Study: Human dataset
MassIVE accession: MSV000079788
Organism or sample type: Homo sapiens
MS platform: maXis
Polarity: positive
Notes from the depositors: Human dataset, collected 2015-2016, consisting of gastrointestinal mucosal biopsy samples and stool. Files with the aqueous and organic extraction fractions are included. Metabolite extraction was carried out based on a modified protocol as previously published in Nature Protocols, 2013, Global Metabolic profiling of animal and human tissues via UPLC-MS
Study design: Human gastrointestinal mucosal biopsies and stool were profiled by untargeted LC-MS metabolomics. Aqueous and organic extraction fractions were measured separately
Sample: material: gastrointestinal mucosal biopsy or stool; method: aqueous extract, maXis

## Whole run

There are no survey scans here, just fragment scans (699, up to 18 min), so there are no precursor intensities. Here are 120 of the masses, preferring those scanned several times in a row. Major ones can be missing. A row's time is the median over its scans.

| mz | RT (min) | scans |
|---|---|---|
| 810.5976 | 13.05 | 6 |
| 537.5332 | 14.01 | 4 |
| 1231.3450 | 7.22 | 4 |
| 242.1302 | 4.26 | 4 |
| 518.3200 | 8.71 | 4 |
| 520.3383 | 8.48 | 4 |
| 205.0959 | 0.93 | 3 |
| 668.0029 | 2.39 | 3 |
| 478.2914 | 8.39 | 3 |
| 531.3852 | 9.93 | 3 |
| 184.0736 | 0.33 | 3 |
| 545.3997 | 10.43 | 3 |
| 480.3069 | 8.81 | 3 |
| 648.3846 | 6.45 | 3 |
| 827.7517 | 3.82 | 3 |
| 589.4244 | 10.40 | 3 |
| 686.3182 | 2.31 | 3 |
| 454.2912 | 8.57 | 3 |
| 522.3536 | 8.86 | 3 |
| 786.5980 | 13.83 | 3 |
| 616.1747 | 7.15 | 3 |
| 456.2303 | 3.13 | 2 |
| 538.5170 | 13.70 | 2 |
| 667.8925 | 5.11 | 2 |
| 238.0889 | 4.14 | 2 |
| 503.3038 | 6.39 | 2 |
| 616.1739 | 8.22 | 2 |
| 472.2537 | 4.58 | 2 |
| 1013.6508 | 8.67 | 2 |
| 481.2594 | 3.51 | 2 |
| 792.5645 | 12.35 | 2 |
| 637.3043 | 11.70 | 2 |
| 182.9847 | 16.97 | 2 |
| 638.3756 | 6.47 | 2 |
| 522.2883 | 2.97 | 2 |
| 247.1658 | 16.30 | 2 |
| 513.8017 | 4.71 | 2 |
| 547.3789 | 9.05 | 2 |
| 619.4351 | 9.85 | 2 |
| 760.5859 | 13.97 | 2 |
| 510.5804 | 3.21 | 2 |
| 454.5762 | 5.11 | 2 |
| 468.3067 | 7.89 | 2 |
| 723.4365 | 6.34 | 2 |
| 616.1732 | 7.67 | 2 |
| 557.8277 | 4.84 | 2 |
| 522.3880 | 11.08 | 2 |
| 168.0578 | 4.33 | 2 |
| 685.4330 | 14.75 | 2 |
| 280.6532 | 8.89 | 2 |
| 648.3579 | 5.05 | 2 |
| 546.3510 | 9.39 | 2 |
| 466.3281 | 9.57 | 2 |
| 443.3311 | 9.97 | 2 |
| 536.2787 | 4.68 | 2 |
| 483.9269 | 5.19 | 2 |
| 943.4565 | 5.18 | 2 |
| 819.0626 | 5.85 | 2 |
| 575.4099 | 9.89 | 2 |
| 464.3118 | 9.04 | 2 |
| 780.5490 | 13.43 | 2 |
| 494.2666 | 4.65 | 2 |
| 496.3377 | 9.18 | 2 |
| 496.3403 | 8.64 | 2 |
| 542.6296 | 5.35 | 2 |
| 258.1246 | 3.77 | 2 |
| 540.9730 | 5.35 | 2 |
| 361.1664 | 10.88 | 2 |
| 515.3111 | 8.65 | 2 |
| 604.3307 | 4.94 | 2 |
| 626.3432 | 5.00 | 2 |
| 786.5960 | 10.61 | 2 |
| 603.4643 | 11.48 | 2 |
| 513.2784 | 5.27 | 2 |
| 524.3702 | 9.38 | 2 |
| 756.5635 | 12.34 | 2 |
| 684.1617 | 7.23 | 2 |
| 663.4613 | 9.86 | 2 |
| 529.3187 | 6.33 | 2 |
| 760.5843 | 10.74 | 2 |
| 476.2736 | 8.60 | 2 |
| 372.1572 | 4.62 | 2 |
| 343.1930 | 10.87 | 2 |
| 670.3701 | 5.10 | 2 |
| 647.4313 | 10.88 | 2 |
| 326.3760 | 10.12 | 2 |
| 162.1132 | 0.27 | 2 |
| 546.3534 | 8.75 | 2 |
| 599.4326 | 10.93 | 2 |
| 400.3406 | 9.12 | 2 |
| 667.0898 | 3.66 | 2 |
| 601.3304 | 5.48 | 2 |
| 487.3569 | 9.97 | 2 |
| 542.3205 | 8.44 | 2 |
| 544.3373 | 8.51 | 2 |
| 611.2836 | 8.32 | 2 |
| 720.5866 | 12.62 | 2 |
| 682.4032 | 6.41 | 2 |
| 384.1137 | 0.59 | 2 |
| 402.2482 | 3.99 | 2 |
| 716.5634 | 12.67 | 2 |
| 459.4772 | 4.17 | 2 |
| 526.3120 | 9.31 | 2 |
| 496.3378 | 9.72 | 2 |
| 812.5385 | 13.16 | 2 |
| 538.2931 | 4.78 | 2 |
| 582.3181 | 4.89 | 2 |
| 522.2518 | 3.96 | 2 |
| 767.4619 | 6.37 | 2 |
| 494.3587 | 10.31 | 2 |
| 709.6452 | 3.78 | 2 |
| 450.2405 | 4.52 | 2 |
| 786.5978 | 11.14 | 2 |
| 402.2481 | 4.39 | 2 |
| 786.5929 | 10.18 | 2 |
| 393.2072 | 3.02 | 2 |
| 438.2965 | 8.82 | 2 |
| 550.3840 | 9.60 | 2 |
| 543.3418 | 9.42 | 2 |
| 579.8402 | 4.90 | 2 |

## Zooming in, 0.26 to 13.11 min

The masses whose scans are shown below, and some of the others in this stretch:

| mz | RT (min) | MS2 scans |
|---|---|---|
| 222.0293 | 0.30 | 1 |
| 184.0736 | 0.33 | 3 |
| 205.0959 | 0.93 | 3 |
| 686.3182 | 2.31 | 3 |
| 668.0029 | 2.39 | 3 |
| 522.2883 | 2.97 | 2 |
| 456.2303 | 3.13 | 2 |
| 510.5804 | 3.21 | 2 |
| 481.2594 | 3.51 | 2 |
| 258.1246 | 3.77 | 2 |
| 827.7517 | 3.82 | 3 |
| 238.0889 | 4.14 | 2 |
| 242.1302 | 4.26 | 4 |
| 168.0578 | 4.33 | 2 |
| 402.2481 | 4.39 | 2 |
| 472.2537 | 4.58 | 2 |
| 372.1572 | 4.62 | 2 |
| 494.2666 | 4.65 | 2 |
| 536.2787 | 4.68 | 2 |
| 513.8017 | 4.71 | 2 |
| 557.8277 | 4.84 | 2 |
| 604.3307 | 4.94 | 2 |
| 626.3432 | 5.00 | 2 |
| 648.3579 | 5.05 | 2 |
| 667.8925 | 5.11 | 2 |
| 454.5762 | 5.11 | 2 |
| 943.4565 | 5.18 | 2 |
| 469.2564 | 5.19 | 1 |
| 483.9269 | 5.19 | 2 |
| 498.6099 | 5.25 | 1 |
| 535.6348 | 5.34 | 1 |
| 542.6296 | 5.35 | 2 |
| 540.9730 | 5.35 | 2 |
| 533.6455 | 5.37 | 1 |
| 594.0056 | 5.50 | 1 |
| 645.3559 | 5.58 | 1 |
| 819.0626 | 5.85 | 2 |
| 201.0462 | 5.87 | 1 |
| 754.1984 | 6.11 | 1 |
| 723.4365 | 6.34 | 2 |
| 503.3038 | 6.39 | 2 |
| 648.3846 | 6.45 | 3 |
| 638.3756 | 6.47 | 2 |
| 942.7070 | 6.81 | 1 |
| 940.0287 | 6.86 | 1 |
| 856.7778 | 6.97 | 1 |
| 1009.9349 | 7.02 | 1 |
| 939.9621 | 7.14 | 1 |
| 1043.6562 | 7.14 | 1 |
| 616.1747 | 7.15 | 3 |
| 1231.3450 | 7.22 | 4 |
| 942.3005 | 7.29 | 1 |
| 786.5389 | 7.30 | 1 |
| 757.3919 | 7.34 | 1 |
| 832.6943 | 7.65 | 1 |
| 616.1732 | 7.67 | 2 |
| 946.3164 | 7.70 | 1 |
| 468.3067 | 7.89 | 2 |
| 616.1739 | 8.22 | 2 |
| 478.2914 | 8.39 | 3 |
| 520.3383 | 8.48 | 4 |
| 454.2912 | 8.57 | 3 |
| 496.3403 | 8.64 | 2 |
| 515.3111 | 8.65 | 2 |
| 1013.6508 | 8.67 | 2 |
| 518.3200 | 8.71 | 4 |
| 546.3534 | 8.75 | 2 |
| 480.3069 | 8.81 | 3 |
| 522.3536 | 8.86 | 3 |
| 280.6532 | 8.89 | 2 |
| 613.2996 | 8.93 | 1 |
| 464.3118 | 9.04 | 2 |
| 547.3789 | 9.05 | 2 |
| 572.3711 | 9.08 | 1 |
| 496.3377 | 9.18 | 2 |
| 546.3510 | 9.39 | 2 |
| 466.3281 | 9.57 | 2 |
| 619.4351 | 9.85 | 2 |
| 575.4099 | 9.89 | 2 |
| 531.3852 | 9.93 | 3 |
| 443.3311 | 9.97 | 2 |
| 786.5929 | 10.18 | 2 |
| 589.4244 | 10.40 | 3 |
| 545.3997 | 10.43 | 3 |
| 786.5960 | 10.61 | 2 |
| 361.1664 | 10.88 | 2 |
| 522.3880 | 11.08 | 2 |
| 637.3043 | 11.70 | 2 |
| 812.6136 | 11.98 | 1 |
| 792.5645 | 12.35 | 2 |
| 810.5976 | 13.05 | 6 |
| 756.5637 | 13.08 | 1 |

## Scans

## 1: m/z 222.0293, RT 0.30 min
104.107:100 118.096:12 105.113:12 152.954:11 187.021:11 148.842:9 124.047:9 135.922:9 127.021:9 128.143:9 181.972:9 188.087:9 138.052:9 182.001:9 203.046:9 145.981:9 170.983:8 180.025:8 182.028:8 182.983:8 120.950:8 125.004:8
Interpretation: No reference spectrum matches. Formula: undetermined.

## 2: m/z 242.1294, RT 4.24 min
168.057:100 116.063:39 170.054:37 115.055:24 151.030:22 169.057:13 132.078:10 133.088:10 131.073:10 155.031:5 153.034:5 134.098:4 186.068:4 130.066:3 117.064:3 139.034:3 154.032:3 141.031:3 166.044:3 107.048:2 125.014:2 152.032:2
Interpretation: [M+H]+ of C13H20ClNO, probably threo-Dihydrobupropion, CC(NC(C)(C)C)C(O)c1cccc(Cl)c1.
Candidates for C13H20ClNO [M+H]+, with the chance of each: threo-Dihydrobupropion, CC(NC(C)(C)C)C(O)c1cccc(Cl)c1: 83%; something else: 17%
Peak assignments: 168.057: C9H11ClN+ loss of C4H10O; 115.055: C9H7+

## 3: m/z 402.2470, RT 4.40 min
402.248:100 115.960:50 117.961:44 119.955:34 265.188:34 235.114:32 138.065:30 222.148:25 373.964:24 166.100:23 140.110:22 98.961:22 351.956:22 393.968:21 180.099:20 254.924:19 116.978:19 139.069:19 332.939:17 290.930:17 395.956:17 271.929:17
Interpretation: Tentative composition C21H32N5O3+. A better scan would help confirm this. Much of the strong signal is not assigned to this ion.

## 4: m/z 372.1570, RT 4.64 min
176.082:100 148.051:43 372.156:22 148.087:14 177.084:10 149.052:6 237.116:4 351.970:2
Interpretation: Putatively Trazodone (C19H22ClN5O, [M+H]+): O=c1n(CCCN2CCN(c3cccc(Cl)c3)CC2)nc2ccccn12.
Peak assignments: 372.156: C19H23ClN5O+ (precursor); 237.116: C13H18ClN2+ (piece *CCCN1CCN(c2cccc(Cl)c2)CC1)

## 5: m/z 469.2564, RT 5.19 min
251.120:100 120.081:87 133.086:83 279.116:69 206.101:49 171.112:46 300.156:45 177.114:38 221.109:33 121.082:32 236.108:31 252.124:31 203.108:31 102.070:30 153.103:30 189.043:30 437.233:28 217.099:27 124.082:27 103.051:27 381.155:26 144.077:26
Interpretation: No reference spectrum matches. Formula: undetermined. Losses from the precursor: CH4O to 437.233. Small ions: 120.081 C8H10N+.

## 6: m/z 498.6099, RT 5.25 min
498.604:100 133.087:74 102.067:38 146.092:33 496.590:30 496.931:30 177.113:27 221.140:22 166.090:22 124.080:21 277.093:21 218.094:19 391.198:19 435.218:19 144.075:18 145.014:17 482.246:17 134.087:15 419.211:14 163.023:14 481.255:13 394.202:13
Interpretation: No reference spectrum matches. Formula: undetermined. Small ions: 145.014 C5H5O5+, 144.075 C5H10N3O2+.

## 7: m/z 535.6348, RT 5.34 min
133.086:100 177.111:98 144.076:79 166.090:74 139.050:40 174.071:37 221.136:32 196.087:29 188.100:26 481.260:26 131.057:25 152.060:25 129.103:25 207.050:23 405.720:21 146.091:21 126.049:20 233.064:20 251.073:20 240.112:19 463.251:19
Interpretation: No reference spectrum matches. Formula: undetermined. Small ions: 146.091 C5H12N3O2+, 144.076 C5H10N3O2+, 129.103 C6H13N2O+.

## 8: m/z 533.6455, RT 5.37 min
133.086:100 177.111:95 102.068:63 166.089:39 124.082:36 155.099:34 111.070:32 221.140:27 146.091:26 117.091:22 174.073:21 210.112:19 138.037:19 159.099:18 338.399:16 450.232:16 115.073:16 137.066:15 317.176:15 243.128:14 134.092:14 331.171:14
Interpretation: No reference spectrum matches. Formula: undetermined. Small ions: 146.091 C5H12N3O2+, 117.091 C6H13O2+.

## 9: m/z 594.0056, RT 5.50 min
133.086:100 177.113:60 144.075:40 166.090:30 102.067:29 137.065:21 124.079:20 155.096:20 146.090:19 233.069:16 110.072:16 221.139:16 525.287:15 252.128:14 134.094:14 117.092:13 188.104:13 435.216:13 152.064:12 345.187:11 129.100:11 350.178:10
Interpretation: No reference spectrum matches. Formula: undetermined. Small ions: 144.075 C5H10N3O2+, 117.092 C6H13O2+.

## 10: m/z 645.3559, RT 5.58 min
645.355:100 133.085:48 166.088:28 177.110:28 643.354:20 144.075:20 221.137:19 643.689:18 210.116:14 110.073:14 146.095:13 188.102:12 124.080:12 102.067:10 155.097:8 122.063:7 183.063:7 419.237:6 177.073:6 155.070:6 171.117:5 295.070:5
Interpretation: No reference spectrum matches. Formula: undetermined. Small ions: 171.117 C13H15+, 144.075 C5H10N3O2+.

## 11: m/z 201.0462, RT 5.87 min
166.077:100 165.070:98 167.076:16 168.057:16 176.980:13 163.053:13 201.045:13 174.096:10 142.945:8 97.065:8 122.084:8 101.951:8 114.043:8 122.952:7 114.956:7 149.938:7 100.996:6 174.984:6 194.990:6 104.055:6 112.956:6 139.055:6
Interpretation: Ion C13H10Cl+, likely [M+H]+ of C13H9Cl; structure open.
Candidates for C13H11ClO [M+H-H2O]+, with the chance of each: 4-Chlorobenzhydrol, OC(c1ccccc1)c1ccc(Cl)cc1: 11%; (2-chlorophenyl)(phenyl)methanol, OC(c1ccccc1)c1ccccc1Cl: 4%; something else: 85%
Peak assignments: 201.045: C13H10Cl+ (precursor); 165.070: C13H9+ loss of HCl

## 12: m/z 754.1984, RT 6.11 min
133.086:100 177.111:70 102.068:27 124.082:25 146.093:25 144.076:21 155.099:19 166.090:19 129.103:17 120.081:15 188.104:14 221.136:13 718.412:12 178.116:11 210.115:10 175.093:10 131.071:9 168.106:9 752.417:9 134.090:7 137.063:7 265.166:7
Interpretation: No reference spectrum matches. Formula: undetermined. Small ions: 129.103 C6H13N2O+, 120.081 C8H10N+.

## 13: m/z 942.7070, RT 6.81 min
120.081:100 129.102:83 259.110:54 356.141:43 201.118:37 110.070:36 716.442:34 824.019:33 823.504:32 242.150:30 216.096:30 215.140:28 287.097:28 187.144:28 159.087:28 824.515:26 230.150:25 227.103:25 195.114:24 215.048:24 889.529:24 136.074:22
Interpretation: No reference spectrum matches. Formula: undetermined. Small ions: 120.081 C8H10N+.

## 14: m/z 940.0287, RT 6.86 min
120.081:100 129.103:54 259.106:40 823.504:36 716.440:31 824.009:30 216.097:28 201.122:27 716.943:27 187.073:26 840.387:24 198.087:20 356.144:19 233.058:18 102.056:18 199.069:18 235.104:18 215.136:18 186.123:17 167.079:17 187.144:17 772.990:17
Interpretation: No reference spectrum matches. Formula: undetermined. Small ions: 129.103 C6H13N2O+, 120.081 C8H10N+, 102.056 C4H8NO2+.

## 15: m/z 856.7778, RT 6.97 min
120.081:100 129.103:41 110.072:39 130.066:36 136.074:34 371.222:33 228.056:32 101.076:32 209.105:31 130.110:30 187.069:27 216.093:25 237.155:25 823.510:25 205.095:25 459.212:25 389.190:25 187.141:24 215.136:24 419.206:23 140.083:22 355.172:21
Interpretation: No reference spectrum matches. Formula: undetermined. Small ions: 130.066 C9H8N+, 129.103 C6H13N2O+, 120.081 C8H10N+.

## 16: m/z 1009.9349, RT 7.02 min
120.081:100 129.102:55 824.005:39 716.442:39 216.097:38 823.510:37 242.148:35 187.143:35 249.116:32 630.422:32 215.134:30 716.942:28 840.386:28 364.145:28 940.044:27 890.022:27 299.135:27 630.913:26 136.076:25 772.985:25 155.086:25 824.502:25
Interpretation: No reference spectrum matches. Formula: undetermined. Small ions: 155.086 C12H11+, 120.081 C8H10N+.

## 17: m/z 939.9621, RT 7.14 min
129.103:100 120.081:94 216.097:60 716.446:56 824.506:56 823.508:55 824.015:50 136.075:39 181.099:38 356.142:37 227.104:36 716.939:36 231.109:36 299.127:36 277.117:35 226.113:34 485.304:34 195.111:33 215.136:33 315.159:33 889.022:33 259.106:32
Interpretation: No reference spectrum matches. Formula: undetermined. Small ions: 129.103 C6H13N2O+, 120.081 C8H10N+.

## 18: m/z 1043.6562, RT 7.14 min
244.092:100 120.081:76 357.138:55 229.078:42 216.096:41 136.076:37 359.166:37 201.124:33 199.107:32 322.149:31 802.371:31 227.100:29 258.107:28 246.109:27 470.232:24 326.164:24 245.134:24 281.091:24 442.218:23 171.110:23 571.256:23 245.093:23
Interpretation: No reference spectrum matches. Formula: undetermined. Small ions: 136.076 C8H10NO+, 120.081 C8H10N+.

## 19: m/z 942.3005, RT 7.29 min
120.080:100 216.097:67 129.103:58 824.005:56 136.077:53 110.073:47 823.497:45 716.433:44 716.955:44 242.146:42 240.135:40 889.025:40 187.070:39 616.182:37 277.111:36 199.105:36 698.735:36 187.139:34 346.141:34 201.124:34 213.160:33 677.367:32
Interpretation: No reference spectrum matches. Formula: undetermined. Small ions: 129.103 C6H13N2O+, 120.080 C8H10N+.

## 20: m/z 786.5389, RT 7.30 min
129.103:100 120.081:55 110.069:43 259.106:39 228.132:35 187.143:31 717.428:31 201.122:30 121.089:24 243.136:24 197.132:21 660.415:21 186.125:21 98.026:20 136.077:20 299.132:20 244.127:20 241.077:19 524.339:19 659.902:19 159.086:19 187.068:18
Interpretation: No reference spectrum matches. Formula: undetermined. Small ions: 136.077 C8H10NO+, 129.103 C6H13N2O+, 120.081 C8H10N+.

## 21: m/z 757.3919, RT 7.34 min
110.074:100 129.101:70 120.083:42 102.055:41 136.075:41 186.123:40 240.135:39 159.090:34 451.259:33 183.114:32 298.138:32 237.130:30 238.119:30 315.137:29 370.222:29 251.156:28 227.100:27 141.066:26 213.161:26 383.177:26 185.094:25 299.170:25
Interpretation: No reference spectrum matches. Formula: undetermined. Small ions: 102.055 C4H8NO2+.

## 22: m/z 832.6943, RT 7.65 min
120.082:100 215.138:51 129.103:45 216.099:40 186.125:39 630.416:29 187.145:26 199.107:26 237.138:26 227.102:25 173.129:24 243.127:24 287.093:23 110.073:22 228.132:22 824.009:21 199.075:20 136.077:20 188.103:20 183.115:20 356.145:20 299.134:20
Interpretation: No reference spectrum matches. Formula: undetermined. Small ions: 136.077 C8H10NO+, 129.103 C6H13N2O+, 120.082 C8H10N+.

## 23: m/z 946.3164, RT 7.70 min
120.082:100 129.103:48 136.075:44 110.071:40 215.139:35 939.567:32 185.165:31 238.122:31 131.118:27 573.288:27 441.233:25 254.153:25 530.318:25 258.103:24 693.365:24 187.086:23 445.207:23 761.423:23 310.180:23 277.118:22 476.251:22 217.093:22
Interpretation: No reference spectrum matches. Formula: undetermined. Small ions: 129.103 C6H13N2O+.

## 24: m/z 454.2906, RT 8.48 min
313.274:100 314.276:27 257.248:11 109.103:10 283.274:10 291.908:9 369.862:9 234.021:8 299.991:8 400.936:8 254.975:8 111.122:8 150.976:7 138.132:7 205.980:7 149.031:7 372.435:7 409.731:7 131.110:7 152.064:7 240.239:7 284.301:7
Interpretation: Composition C21H45NO7P+; not identified further.
Peak assignments: 313.274: C19H37O3+; 257.248: C16H33O2+

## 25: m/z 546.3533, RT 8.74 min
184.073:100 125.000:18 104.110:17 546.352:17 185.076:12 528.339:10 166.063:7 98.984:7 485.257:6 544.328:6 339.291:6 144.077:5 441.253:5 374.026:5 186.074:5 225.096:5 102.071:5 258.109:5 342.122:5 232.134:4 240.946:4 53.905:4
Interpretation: Ion C28H53NO7P+, likely [M+H]+ of C28H52NO7P; structure open. Class: Glycerophospholipids.
Peak assignments: 546.352: C28H53NO7P+ (precursor); 528.339: C28H51NO6P+ loss of H2O; 339.291: C21H39O3+; 258.109: C8H21NO6P+; 232.134: C14H18NO2+; 184.073: C5H15NO4P+; 125.000: C2H6O4P+; 98.984: H4O4P+

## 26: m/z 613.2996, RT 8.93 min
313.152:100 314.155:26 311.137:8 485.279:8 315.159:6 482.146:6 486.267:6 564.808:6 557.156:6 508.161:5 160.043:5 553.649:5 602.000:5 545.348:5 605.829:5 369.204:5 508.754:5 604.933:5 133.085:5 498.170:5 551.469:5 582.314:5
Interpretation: Ion C35H41N4O6+, likely [M+H]+ of C35H40N4O6; structure open. A better scan would help confirm this.
Candidates for C35H40N4O6 [M+H]+, with the chance of each: C=CC1=C(C)C(=Cc2[nH]c(Cc3[nH]c(C=C4NC(=O)C(C)=C4C=C)c(C)c3CCC(=O)OC)c(CCC(=O)OC)c2C)NC1=O: 30%; C=CC1=C(C)C(=O)NC1=Cc1[nH]c(Cc2[nH]c(C=C3NC(=O)C(C)=C3C=C)c(C)c2CC(C)C(=O)O)c(CC(C)C(=O)O)c1C: 5%; something else: 65%
Peak assignments: 485.279: C31H37N2O3+

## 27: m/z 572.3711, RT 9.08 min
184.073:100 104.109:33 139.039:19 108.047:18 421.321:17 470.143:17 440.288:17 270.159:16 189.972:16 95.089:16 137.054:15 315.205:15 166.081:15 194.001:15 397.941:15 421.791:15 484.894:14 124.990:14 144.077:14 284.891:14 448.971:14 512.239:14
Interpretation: Tentative composition C30H55NO7P+. Much of the strong signal is not assigned to this ion.

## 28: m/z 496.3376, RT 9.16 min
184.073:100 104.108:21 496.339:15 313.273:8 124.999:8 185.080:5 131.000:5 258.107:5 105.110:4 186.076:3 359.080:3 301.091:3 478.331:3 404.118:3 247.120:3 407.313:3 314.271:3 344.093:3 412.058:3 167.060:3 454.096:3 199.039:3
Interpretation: Level 3: C24H51NO7P | [M]+ | LPC 16:0 or isomer.
Peak assignments: 496.339: C24H51NO7P+ (precursor); 478.331: C24H49NO6P+ loss of H2O; 313.273: C19H37O3+; 258.107: C8H21NO6P+; 184.073: C5H15NO4P+; 124.999: C2H6O4P+

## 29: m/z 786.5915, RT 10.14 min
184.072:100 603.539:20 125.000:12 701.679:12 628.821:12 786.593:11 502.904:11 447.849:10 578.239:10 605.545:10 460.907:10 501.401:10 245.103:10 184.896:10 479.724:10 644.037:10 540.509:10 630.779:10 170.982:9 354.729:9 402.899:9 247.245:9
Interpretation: Tentative composition C44H85NO8P+. A better scan would help confirm this.
Peak assignments: 786.593: C44H85NO8P+ (precursor); 184.072: C5H15NO4P+; 170.982: C6H4O4P+; 125.000: C2H6O4P+

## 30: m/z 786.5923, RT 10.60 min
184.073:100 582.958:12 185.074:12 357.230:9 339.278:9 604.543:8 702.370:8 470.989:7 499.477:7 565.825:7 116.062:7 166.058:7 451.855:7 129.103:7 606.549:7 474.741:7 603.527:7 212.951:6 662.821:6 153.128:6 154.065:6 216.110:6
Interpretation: Tentative composition C44H85NO8P+. A better scan would help confirm this.
Peak assignments: 184.073: C5H15NO4P+; 154.065: C11H8N+; 153.128: C10H17O+

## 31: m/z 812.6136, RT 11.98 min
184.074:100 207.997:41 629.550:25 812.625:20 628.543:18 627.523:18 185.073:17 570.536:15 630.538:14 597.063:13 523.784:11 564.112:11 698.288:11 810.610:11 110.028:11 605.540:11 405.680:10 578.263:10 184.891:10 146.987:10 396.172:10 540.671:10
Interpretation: Lipid: PC 38:3 (C46H86NO8P, [M+H]+).
Peak assignments: 629.550: C41H73O4+

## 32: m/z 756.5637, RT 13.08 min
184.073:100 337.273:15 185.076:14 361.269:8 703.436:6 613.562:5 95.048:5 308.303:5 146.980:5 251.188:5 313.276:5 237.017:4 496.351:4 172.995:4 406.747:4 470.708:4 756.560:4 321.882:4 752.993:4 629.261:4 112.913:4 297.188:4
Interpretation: A weak lead: SM 36:5;O3, C41H75N2O7P, [M+NH4]+.
Peak assignments: 756.560: C41H79N3O7P+ (precursor); 308.303: C19H38N3+; 184.073: C5H15NO4P+; 95.048: C6H7O+

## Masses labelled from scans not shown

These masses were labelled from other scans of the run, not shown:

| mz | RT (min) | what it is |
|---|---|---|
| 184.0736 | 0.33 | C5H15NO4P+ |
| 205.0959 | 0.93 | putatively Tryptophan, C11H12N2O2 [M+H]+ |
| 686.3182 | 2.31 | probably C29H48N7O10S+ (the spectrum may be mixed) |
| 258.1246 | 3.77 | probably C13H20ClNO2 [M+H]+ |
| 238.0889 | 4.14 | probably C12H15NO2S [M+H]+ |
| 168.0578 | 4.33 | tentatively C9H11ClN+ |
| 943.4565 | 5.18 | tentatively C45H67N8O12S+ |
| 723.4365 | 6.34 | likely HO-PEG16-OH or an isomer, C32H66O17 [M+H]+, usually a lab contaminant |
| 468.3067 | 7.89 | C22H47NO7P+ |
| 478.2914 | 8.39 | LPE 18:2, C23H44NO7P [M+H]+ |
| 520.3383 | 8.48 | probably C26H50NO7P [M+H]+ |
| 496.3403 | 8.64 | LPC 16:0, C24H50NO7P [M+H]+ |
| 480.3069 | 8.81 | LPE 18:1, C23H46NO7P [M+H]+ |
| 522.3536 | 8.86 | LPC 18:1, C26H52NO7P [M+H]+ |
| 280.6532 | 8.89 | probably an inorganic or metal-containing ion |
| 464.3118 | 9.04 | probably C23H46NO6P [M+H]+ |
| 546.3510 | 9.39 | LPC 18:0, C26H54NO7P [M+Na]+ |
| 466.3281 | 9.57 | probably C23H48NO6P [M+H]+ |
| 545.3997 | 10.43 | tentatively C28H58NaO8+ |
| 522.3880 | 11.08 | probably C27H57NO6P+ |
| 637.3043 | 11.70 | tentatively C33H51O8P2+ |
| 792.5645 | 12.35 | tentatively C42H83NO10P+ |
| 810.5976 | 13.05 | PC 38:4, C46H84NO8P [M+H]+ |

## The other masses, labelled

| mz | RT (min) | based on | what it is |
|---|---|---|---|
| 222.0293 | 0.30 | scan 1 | unassigned |
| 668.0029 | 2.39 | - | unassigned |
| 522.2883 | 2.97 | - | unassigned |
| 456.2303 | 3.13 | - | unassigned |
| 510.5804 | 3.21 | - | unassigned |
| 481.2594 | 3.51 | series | probably an ethoxylated polymer, one of a series 44.026 Da apart in neutral mass |
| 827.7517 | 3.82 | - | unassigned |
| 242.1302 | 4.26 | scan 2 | likely threo-Dihydrobupropion, C13H20ClNO [M+H]+ |
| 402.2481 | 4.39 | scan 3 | tentatively C21H32N5O3+ (the spectrum may be mixed) |
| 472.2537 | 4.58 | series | probably an ethoxylated polymer, one of a series 44.026 Da apart in neutral mass |
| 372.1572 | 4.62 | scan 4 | putatively Trazodone, C19H22ClN5O [M+H]+ |
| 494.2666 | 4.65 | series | probably an ethoxylated polymer, one of a series 44.026 Da apart in neutral mass |
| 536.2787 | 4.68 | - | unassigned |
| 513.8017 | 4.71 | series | probably an ethoxylated polymer, one of a series 44.026 Da apart in neutral mass |
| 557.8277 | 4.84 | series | probably an ethoxylated polymer, one of a series 44.026 Da apart in neutral mass |
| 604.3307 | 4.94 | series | probably an ethoxylated polymer, one of a series 44.026 Da apart in neutral mass |
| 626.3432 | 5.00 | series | probably an ethoxylated polymer, one of a series 44.026 Da apart in neutral mass |
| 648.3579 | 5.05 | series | probably an ethoxylated polymer, one of a series 44.026 Da apart in neutral mass |
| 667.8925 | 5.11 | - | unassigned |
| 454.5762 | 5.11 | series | probably an ethoxylated polymer, one of a series 44.026 Da apart in neutral mass |
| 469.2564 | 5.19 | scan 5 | unassigned |
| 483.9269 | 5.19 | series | probably an ethoxylated polymer, one of a series 44.026 Da apart in neutral mass |
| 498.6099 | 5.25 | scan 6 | unassigned |
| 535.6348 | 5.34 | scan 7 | unassigned |
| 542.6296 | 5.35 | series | probably an ethoxylated polymer, one of a series 44.026 Da apart in neutral mass |
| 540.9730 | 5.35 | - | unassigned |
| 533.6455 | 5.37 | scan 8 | unassigned |
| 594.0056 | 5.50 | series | probably an ethoxylated polymer, one of a series 44.026 Da apart in neutral mass |
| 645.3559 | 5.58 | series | probably an ethoxylated polymer, one of a series 44.026 Da apart in neutral mass |
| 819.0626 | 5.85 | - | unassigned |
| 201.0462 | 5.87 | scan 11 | probably C13H9Cl [M+H]+ |
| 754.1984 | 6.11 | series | probably an ethoxylated polymer, one of a series 44.026 Da apart in neutral mass |
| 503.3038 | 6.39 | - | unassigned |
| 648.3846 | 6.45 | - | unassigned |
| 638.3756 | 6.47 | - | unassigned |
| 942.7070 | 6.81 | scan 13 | unassigned |
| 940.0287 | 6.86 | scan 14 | unassigned |
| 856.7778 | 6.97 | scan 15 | unassigned |
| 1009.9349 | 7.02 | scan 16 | unassigned |
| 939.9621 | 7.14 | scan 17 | unassigned |
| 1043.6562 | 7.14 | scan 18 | unassigned |
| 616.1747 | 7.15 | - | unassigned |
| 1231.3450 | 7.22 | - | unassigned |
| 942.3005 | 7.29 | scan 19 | unassigned |
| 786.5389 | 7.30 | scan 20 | unassigned |
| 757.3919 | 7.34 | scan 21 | unassigned |
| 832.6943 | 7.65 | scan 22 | unassigned |
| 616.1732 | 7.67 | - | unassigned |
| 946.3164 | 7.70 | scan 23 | unassigned |
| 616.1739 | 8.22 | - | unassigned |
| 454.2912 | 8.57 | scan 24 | C21H45NO7P+ |
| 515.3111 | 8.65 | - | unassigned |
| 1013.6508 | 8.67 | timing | probably [2M+Na]+ of the molecule that gives 496.3403 (LPC 16:0) |
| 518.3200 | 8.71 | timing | probably [M+Na]+ of the molecule that gives 496.3403 (LPC 16:0) |
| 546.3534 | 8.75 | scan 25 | probably C28H52NO7P [M+H]+ |
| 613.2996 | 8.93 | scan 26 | probably C35H40N4O6 [M+H]+ |
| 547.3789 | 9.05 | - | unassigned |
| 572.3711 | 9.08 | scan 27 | tentatively C30H55NO7P+ (the spectrum may be mixed) |
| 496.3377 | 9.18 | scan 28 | tentatively LPC 16:0 or an isomer, C24H51NO7P [M]+ |
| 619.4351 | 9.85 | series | probably an ethoxylated polymer, one of a series 44.026 Da apart in neutral mass |
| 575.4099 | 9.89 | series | probably an ethoxylated polymer, one of a series 44.026 Da apart in neutral mass |
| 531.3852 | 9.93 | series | probably an ethoxylated polymer, one of a series 44.026 Da apart in neutral mass |
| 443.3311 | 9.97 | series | probably an ethoxylated polymer, one of a series 44.026 Da apart in neutral mass |
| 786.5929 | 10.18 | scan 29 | tentatively C44H85NO8P+ |
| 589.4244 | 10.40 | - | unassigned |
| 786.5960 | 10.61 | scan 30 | tentatively C44H85NO8P+ |
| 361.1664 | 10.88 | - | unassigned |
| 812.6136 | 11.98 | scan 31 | PC 38:3, C46H86NO8P [M+H]+ |
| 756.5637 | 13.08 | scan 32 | tentatively SM 36:5;O3, C41H75N2O7P [M+NH4]+ |

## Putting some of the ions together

- At 8.64 min, 3 masses probably come from one molecule, LPC 16:0 (C24H50NO7P): 496.3403 [M+H]+, 518.3200 [M+Na]+ and 1013.6508 [2M+Na]+.